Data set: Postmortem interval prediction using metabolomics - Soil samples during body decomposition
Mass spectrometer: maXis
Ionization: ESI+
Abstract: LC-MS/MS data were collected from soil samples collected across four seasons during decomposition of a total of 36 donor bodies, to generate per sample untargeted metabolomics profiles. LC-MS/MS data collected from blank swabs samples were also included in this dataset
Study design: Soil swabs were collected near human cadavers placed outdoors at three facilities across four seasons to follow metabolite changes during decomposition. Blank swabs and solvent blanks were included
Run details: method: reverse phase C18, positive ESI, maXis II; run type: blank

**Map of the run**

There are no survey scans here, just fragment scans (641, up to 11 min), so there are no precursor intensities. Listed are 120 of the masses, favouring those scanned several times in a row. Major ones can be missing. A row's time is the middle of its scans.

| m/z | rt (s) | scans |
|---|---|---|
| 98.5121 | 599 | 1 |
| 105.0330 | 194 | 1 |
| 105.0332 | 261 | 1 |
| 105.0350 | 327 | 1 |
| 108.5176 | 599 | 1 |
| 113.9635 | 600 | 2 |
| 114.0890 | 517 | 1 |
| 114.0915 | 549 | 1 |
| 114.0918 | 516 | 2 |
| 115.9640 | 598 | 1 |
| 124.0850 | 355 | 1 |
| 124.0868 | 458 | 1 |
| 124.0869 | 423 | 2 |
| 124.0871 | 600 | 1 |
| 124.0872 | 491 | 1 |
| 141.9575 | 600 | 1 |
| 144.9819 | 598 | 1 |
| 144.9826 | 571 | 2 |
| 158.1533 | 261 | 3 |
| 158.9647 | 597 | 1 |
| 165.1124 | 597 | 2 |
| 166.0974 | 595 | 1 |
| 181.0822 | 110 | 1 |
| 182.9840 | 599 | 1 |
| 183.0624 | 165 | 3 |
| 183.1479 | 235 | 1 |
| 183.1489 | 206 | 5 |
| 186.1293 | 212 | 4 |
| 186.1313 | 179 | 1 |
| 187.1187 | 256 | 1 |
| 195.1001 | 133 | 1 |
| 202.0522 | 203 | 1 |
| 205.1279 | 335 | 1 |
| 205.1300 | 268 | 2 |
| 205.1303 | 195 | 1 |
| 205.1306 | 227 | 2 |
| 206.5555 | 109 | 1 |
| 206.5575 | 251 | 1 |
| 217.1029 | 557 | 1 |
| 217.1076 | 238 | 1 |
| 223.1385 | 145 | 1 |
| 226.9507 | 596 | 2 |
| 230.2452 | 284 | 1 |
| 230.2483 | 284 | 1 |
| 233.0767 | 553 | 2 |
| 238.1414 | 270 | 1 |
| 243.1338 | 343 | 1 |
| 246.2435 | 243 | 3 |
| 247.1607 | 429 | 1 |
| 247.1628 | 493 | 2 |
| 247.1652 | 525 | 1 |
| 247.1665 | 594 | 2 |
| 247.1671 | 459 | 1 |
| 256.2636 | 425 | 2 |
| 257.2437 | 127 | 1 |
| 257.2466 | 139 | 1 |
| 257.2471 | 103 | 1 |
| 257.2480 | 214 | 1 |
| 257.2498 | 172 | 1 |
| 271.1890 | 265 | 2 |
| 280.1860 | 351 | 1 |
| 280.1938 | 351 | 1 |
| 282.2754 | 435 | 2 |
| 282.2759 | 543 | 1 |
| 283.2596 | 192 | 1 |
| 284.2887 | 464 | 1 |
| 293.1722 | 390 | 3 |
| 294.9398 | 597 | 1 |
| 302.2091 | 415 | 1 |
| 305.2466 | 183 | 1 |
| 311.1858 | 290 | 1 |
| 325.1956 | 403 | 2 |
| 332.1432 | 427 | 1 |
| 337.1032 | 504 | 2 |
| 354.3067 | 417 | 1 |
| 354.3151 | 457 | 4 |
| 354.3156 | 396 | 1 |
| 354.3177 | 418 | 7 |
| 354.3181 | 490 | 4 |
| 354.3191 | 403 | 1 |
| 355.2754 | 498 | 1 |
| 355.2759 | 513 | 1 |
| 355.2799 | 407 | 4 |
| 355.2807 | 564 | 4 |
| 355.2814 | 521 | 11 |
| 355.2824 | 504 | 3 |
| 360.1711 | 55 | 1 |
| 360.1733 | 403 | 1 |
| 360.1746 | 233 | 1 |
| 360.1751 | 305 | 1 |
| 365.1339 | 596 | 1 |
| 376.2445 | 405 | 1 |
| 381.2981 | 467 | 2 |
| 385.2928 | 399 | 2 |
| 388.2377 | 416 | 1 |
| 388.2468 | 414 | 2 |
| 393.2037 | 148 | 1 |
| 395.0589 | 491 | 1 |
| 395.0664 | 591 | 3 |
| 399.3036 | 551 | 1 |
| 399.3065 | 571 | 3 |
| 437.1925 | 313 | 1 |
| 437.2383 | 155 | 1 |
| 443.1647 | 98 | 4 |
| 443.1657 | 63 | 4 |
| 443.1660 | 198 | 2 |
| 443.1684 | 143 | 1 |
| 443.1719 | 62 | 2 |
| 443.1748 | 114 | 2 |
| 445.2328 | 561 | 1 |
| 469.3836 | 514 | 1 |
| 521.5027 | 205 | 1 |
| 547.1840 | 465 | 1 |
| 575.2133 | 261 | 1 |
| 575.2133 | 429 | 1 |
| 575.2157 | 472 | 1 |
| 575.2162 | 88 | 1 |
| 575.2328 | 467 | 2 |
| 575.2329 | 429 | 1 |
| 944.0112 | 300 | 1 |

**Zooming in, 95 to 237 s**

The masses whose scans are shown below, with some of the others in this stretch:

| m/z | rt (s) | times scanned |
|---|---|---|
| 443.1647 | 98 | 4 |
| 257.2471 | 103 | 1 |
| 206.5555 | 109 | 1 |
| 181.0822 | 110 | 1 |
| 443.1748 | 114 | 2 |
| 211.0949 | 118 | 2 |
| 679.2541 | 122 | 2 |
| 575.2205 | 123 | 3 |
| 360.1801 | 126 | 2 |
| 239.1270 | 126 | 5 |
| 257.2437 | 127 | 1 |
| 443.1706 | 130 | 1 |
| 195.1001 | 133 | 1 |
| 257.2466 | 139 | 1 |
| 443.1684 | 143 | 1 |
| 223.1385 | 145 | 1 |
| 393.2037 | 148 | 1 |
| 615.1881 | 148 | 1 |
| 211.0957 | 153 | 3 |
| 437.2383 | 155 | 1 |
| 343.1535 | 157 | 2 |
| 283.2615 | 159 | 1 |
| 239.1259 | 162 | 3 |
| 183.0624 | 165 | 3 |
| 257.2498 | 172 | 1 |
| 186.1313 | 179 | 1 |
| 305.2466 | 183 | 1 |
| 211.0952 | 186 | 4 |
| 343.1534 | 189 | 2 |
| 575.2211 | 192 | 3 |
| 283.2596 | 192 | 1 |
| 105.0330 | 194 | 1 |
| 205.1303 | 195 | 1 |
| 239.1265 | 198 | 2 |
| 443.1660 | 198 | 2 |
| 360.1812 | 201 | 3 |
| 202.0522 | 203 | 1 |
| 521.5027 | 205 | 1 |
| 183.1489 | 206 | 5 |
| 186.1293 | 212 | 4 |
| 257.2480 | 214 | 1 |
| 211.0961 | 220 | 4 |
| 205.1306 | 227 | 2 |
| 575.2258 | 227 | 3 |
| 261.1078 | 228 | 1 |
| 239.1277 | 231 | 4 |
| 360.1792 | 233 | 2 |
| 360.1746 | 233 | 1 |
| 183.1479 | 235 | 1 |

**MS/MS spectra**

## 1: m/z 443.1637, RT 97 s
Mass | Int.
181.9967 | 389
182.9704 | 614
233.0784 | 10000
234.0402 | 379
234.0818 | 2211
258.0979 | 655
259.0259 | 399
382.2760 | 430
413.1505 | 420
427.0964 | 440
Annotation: Tentative composition C22H28NaO8+. Another ion of the same compound would help confirm this. Estimated probability 0.65.

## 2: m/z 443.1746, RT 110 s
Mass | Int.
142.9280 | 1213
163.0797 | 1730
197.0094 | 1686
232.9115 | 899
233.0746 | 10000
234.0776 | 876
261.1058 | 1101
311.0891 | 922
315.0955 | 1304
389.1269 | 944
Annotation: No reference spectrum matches. Candidate ion formulas, none certain: C22H27N4O4S+, score 0.12.

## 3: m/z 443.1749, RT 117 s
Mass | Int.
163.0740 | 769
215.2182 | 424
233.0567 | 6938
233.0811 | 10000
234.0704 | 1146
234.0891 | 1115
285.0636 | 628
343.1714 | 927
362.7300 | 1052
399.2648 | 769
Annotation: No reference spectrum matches. Candidate ion formulas, none certain: C22H27N4O4S+, score 0.12.

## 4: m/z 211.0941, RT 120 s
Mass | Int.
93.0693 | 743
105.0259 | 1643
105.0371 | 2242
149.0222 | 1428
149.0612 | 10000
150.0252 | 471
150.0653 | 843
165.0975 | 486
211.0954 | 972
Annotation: [M+H]+ of C11H14O4, probably 2-(2-Hydroxyethoxy)ethyl benzoate, O=C(OCCOCCO)c1ccccc1. Estimated probability 0.73. Class: Benzene and substituted derivatives.
Ranked candidates for C11H14O4 [M+H]+:
0.73 2-(2-Hydroxyethoxy)ethyl benzoate, O=C(OCCOCCO)c1ccccc1
0.27 other
Peak assignments:
93.0693 C7H9+
149.0222 C8H5O3+
149.0612 C9H9O2+ (C2H6O2 lost)
211.0954 C11H15O4+ precursor

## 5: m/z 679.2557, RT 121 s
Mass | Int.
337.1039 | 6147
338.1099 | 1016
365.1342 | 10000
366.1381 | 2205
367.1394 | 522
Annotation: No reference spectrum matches. Candidate ion formulas, none certain: C33H43O15+, score 0.47.

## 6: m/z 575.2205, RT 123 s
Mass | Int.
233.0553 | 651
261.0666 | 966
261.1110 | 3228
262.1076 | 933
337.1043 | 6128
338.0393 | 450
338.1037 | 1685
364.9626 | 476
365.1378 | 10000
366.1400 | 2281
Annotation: C31H36NaO9+; most likely C31H36O9 as [M+Na]+. No structure assigned. Estimated probability 0.77.
Peak assignments:
233.0553 C14H10NaO2+

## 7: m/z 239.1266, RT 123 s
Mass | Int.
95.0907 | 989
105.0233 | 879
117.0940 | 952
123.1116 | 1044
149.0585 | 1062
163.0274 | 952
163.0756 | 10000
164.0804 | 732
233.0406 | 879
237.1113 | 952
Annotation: C13H19O4+; most likely C13H18O4 as [M+H]+. No structure assigned. Estimated probability 0.93. Class: Benzene and substituted derivatives. This scan alone may not settle the call.
Peak assignments:
149.0585 C9H9O2+ (C4H10O2 lost)
163.0756 C10H11O2+ (C3H8O2 lost)

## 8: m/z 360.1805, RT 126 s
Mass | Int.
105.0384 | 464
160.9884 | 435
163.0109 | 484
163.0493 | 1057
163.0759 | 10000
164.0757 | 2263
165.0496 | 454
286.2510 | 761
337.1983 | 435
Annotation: [M+NH4]+ of C20H22O5; probably Di(propylene glycol) dibenzoate, CC(COCC(C)OC(=O)c1ccccc1)OC(=O)c1ccccc1 or a near isomer. Estimated probability 0.79. Class: Benzene and substituted derivatives. This scan alone may not settle the call.
Ranked candidates for C20H22O5 [M+NH4]+:
0.46 Di(propylene glycol) dibenzoate, CC(COCC(C)OC(=O)c1ccccc1)OC(=O)c1ccccc1
0.19 2-(2-benzoyloxypropoxy)propyl benzoate, CC(COC(=O)c1ccccc1)OCC(C)OC(=O)c1ccccc1
0.09 2-(1-benzoyloxypropan-2-yloxy)propyl benzoate, CC(COC(=O)c1ccccc1)OC(C)COC(=O)c1ccccc1
0.08 3-(3-benzoyloxypropoxy)propyl benzoate, O=C(OCCCOCCCOC(=O)c1ccccc1)c1ccccc1
0.18 other
Peak assignments:
163.0759 C10H11O2+

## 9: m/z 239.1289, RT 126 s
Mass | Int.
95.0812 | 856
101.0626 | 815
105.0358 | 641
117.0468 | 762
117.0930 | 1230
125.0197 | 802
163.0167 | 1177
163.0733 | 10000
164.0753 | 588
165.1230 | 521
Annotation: Tentative composition C13H19O4+. This scan alone may not settle the call. Some main peaks are unassigned, so the spectrum may be mixed.

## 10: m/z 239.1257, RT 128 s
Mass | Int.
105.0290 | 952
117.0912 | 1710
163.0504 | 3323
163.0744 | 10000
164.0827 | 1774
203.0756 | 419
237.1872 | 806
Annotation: C13H19O4+; most likely C13H18O4 as [M+H]+. No structure assigned. Estimated probability 0.81. Class: Benzene and substituted derivatives. This scan alone may not settle the call.
Ranked candidates for C13H18O4 [M+H]+:
0.29 1-(2-hydroxypropoxy)propan-2-yl benzoate, CC(O)COCC(C)OC(=O)c1ccccc1
0.10 3-(3-hydroxypropoxy)propyl benzoate, O=C(OCCCOCCCO)c1ccccc1
0.05 2-(2-hydroxypropoxy)propyl benzoate, CC(O)COC(C)COC(=O)c1ccccc1
0.05 1-(1-hydroxypropan-2-yloxy)propan-2-yl benzoate, CC(CO)OCC(C)OC(=O)c1ccccc1
0.03 2-(1-hydroxypropan-2-yloxy)propyl benzoate, CC(CO)OC(C)COC(=O)c1ccccc1
0.48 other
Peak assignments:
117.0912 C6H13O2+
163.0744 C10H11O2+ (C3H8O2 lost)

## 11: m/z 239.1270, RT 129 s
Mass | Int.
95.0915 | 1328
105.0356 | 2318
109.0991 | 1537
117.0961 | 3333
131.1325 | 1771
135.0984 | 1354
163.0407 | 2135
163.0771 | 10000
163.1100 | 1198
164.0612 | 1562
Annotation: Composition C13H19O4+; not identified further. This scan alone may not settle the call.

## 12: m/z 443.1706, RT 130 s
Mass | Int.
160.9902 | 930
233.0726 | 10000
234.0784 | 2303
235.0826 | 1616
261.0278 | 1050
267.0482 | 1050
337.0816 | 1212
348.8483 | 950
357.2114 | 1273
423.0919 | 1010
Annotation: Tentative composition C22H28NaO8+. Another ion of the same compound would help confirm this. Some main peaks are unassigned, so the spectrum may be mixed.

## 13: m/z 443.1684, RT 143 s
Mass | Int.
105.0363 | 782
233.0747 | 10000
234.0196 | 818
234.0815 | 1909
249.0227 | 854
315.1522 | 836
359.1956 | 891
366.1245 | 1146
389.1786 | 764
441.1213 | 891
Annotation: Tentative composition C22H28NaO8+. Another ion of the same compound would help confirm this. Some main peaks are unassigned, so the spectrum may be mixed.

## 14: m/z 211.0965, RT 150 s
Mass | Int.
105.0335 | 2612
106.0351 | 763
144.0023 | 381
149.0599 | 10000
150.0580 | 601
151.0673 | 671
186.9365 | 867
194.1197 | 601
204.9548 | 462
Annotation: [M+H]+ of C11H14O4, probably 2-(2-Hydroxyethoxy)ethyl benzoate, O=C(OCCOCCO)c1ccccc1. Estimated probability 0.77. Class: Benzene and substituted derivatives. This scan alone may not settle the call.
Ranked candidates for C11H14O4 [M+H]+:
0.77 2-(2-Hydroxyethoxy)ethyl benzoate, O=C(OCCOCCO)c1ccccc1
0.23 other
Peak assignments:
105.0335 C7H5O+ benzoyl
149.0599 C9H9O2+ (C2H6O2 lost)

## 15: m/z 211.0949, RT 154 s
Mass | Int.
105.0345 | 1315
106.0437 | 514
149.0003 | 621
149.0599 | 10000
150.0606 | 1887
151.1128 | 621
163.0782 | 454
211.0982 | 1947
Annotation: [M+H]+ of C11H14O4, probably 2-(2-Hydroxyethoxy)ethyl benzoate, O=C(OCCOCCO)c1ccccc1. Estimated probability 0.74. Class: Benzene and substituted derivatives.
Ranked candidates for C11H14O4 [M+H]+:
0.74 2-(2-Hydroxyethoxy)ethyl benzoate, O=C(OCCOCCO)c1ccccc1
0.26 other
Peak assignments:
105.0345 C7H5O+ benzoyl
149.0599 C9H9O2+ (C2H6O2 lost)
211.0982 C11H15O4+ precursor

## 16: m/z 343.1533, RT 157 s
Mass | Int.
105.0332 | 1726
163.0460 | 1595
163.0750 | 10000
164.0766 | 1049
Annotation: [M+H]+ of C20H22O5; best candidate, uncertain: Di(propylene glycol) dibenzoate, CC(COCC(C)OC(=O)c1ccccc1)OC(=O)c1ccccc1. This scan alone may not settle the call. Estimated probability 0.56.
Ranked candidates for C20H22O5 [M+H]+:
0.56 Di(propylene glycol) dibenzoate, CC(COCC(C)OC(=O)c1ccccc1)OC(=O)c1ccccc1
0.04 2-(2-benzoyloxypropoxy)propyl benzoate, CC(COC(=O)c1ccccc1)OCC(C)OC(=O)c1ccccc1
0.40 other
Peak assignments:
105.0332 C7H5O+
163.0750 C10H11O2+

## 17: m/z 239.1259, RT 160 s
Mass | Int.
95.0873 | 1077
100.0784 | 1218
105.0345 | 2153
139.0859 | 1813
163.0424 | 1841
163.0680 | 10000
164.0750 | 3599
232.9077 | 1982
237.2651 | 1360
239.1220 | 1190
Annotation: Composition C13H19O4+; not identified further. This scan alone may not settle the call. Some main peaks are unassigned, so the spectrum may be mixed.

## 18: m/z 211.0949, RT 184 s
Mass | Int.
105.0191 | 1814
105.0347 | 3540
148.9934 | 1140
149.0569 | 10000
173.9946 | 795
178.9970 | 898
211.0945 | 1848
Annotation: Tentative composition C11H15O4+. Some main peaks are unassigned, so the spectrum may be mixed.

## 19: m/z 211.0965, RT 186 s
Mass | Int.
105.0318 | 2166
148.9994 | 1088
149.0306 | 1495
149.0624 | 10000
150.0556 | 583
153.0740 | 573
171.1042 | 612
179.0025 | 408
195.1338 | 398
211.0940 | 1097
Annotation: Composition C11H15O4+; not identified further. This scan alone may not settle the call. Some main peaks are unassigned, so the spectrum may be mixed.

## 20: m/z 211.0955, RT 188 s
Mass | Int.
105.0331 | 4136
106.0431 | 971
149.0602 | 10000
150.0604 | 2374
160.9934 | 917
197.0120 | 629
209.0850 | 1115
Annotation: [M+H]+ of C11H14O4, probably 2-(2-Hydroxyethoxy)ethyl benzoate, O=C(OCCOCCO)c1ccccc1. Estimated probability 0.74. Class: Benzene and substituted derivatives.
Ranked candidates for C11H14O4 [M+H]+:
0.74 2-(2-Hydroxyethoxy)ethyl benzoate, O=C(OCCOCCO)c1ccccc1
0.26 other
Peak assignments:
105.0331 C7H5O+ benzoyl
149.0602 C9H9O2+ (C2H6O2 lost)

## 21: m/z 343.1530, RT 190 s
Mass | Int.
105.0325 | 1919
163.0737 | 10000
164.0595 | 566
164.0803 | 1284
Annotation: [M+H]+ of C20H22O5; best candidate, uncertain: Di(propylene glycol) dibenzoate, CC(COCC(C)OC(=O)c1ccccc1)OC(=O)c1ccccc1. This scan alone may not settle the call. Estimated probability 0.59.
Ranked candidates for C20H22O5 [M+H]+:
0.59 Di(propylene glycol) dibenzoate, CC(COCC(C)OC(=O)c1ccccc1)OC(=O)c1ccccc1
0.07 2-(2-benzoyloxypropoxy)propyl benzoate, CC(COC(=O)c1ccccc1)OCC(C)OC(=O)c1ccccc1
0.06 3-(3-benzoyloxypropoxy)propyl benzoate, O=C(OCCCOCCCOC(=O)c1ccccc1)c1ccccc1
0.28 other
Peak assignments:
105.0325 C7H5O+
163.0737 C10H11O2+

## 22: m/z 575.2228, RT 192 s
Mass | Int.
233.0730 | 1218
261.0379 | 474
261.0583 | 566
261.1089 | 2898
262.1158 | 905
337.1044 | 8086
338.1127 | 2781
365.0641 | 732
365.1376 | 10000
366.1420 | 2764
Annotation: C31H36NaO9+; most likely C31H36O9 as [M+Na]+. No structure assigned. Estimated probability 0.78.
Peak assignments:
261.1089 C13H18NaO4+

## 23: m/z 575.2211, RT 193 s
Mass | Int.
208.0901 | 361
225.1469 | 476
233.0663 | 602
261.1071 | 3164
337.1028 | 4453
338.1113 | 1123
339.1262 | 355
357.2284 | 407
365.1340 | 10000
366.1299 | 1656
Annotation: C31H36NaO9+; most likely C31H36O9 as [M+Na]+. No structure assigned. Estimated probability 0.75.
Peak assignments:
233.0663 C9H13O7+
261.1071 C13H18NaO4+
337.1028 C18H18NaO5+

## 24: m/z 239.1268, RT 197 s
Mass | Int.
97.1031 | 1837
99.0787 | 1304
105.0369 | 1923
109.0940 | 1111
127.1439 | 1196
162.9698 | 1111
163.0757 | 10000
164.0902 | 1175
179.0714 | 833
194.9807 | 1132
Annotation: C13H19O4+; most likely C13H18O4 as [M+H]+. No structure assigned. Estimated probability 0.93. Class: Benzene and substituted derivatives. This scan alone may not settle the call.
Peak assignments:
99.0787 C6H11O+
163.0757 C10H11O2+ (C3H8O2 lost)
179.0714 C10H11O3+ (C3H8O lost)

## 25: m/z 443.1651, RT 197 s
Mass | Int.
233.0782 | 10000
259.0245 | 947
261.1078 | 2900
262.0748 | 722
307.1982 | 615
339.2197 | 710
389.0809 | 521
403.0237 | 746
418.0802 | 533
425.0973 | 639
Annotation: Composition C22H28NaO8+; not identified further. This scan alone may not settle the call. Estimated probability 0.90.
Peak assignments:
259.0245 C13H7O6+
261.1078 C13H18NaO4+

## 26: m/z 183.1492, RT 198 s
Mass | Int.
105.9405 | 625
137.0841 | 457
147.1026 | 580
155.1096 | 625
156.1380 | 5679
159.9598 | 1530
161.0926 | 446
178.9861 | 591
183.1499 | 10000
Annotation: C10H19N2O+; most likely C10H18N2O as [M+H]+. No structure assigned. This scan alone may not settle the call. Estimated probability 0.75.
Peak assignments:
156.1380 C9H18NO+ (HCN lost)
183.1499 C10H19N2O+ precursor

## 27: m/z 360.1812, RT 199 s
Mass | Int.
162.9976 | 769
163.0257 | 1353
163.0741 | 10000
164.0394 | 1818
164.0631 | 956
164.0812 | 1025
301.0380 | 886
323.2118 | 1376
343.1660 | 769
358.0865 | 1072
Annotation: Tentative composition C20H26NO5+. This scan alone may not settle the call. Estimated probability 0.79.
Ranked candidates for C20H22O5 [M+NH4]+:
0.11 Di(propylene glycol) dibenzoate, CC(COCC(C)OC(=O)c1ccccc1)OC(=O)c1ccccc1
0.89 other
Peak assignments:
163.0741 C10H11O2+

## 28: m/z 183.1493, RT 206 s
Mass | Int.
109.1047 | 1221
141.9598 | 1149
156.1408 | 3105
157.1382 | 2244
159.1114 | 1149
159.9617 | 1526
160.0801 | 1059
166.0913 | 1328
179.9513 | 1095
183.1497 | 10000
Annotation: Composition C10H19N2O+; not identified further. This scan alone may not settle the call. Some main peaks are unassigned, so the spectrum may be mixed.

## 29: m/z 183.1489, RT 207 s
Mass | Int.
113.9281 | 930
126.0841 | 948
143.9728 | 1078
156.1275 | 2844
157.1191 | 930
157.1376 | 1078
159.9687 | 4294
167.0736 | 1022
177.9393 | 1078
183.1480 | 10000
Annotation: Tentative composition C10H19N2O+. This scan alone may not settle the call.

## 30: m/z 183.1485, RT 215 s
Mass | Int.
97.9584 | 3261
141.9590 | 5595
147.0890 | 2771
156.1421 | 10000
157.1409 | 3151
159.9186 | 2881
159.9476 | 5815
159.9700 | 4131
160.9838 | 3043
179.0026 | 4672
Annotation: Tentative composition C10H19N2O+. This scan alone may not settle the call. Some main peaks are unassigned, so the spectrum may be mixed.

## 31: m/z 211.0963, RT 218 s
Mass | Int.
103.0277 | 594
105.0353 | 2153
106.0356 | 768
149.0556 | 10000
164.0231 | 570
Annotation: Tentative composition C11H15O4+. Some main peaks are unassigned, so the spectrum may be mixed.

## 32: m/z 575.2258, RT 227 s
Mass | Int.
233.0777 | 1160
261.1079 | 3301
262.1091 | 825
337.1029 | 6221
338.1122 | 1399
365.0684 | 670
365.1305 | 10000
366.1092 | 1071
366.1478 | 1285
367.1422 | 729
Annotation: C31H36NaO9+; most likely C31H36O9 as [M+Na]+. No structure assigned. Estimated probability 0.75.
Peak assignments:
233.0777 C11H14NaO4+
261.1079 C13H18NaO4+
365.0684 C20H13O7+
367.1422 C18H23O8+

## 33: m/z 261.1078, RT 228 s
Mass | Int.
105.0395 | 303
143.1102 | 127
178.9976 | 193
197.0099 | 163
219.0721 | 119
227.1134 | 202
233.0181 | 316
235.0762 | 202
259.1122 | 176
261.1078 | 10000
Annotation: Composition C13H18NaO4+; not identified further. Another ion of the same compound would help confirm this.

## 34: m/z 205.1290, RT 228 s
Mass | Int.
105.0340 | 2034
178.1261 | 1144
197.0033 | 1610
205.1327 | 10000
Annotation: Tentative composition C10H18N2NaO+. Another ion of the same compound would help confirm this.

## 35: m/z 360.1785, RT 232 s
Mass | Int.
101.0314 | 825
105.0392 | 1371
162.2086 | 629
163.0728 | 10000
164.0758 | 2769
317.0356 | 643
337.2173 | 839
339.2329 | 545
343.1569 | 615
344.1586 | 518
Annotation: Composition C20H26NO5+; not identified further. This scan alone may not settle the call. Some main peaks are unassigned, so the spectrum may be mixed.

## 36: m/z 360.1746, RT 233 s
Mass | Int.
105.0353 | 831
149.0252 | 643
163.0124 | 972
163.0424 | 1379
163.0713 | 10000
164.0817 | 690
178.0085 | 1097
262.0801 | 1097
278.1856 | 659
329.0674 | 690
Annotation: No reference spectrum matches. Candidate ion formulas, none certain: C15H26N3O7+, score 0.10.

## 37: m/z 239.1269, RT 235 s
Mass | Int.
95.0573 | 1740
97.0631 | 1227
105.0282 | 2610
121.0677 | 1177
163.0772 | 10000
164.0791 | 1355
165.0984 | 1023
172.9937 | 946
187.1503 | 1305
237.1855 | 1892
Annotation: C13H19O4+; most likely C13H18O4 as [M+H]+. No structure assigned. Estimated probability 0.93. Class: Benzene and substituted derivatives. This scan alone may not settle the call.
Peak assignments:
97.0631 C6H9O+
163.0772 C10H11O2+ (C3H8O2 lost)

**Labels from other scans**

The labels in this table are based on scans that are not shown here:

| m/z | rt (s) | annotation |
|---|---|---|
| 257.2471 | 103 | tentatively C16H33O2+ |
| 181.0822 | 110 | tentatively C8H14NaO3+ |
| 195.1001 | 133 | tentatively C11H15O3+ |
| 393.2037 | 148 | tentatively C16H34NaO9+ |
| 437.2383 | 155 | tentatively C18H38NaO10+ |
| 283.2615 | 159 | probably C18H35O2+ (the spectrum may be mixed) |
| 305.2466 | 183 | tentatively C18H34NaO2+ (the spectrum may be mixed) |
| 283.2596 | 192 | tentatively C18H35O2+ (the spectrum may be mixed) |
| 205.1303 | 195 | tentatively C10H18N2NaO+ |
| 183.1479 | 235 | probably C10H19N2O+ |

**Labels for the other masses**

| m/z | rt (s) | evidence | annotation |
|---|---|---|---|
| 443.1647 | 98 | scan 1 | tentatively C22H28NaO8+ |
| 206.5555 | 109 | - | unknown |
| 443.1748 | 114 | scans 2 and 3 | unknown |
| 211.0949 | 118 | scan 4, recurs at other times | likely 2-(2-Hydroxyethoxy)ethyl benzoate, C11H14O4 [M+H]+, usually a lab contaminant (perhaps background, or a peak's tail) |
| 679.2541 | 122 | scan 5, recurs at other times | unknown (perhaps background, or a peak's tail) |
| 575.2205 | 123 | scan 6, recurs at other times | probably C31H36O9 [M+Na]+ (perhaps background, or a peak's tail) |
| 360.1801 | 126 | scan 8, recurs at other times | likely Di(propylene glycol) dibenzoate or an isomer, C20H22O5 [M+NH4]+, usually a lab contaminant (perhaps background, or a peak's tail) |
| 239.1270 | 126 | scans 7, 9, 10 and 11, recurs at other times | probably C13H18O4 [M+H]+ (perhaps background, or a peak's tail) |
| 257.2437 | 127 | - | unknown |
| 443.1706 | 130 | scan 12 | tentatively C22H28NaO8+ (the spectrum may be mixed) |
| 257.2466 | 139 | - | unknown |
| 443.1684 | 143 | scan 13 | tentatively C22H28NaO8+ (the spectrum may be mixed) |
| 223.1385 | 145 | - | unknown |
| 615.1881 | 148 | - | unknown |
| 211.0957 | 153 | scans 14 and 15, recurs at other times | likely 2-(2-Hydroxyethoxy)ethyl benzoate, C11H14O4 [M+H]+, usually a lab contaminant (perhaps background, or a peak's tail) |
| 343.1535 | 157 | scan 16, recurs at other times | tentatively Di(propylene glycol) dibenzoate, C20H22O5 [M+H]+, usually a lab contaminant (perhaps background, or a peak's tail) |
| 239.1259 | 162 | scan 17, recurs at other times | probably C13H19O4+ (the spectrum may be mixed) (perhaps background, or a peak's tail) |
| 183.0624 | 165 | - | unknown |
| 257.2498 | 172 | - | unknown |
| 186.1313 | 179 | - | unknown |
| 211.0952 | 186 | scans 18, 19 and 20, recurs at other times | likely 2-(2-Hydroxyethoxy)ethyl benzoate, C11H14O4 [M+H]+, usually a lab contaminant (perhaps background, or a peak's tail) |
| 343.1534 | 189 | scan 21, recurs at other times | tentatively Di(propylene glycol) dibenzoate, C20H22O5 [M+H]+, usually a lab contaminant (perhaps background, or a peak's tail) |
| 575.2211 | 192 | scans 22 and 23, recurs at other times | probably C31H36O9 [M+Na]+ (perhaps background, or a peak's tail) |
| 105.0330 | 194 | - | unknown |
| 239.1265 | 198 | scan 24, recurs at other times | probably C13H18O4 [M+H]+ (perhaps background, or a peak's tail) |
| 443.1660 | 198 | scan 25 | probably C22H28NaO8+ |
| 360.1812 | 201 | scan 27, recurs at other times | tentatively C20H26NO5+ (perhaps background, or a peak's tail) |
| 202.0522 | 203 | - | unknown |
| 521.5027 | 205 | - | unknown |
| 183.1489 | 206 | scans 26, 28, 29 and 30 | probably C10H18N2O [M+H]+ |
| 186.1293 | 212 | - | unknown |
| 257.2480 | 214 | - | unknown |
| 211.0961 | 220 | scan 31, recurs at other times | tentatively C11H15O4+ (the spectrum may be mixed) (perhaps background, or a peak's tail) |
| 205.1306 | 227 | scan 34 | tentatively C10H18N2NaO+ |
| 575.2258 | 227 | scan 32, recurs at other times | probably C31H36O9 [M+Na]+ (perhaps background, or a peak's tail) |
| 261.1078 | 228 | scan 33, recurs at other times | probably C13H18NaO4+ (perhaps background, or a peak's tail) |
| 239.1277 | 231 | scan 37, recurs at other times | probably C13H18O4 [M+H]+ (perhaps background, or a peak's tail) |
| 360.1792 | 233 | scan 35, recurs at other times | probably C20H26NO5+ (the spectrum may be mixed) (perhaps background, or a peak's tail) |
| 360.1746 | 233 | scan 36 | unknown |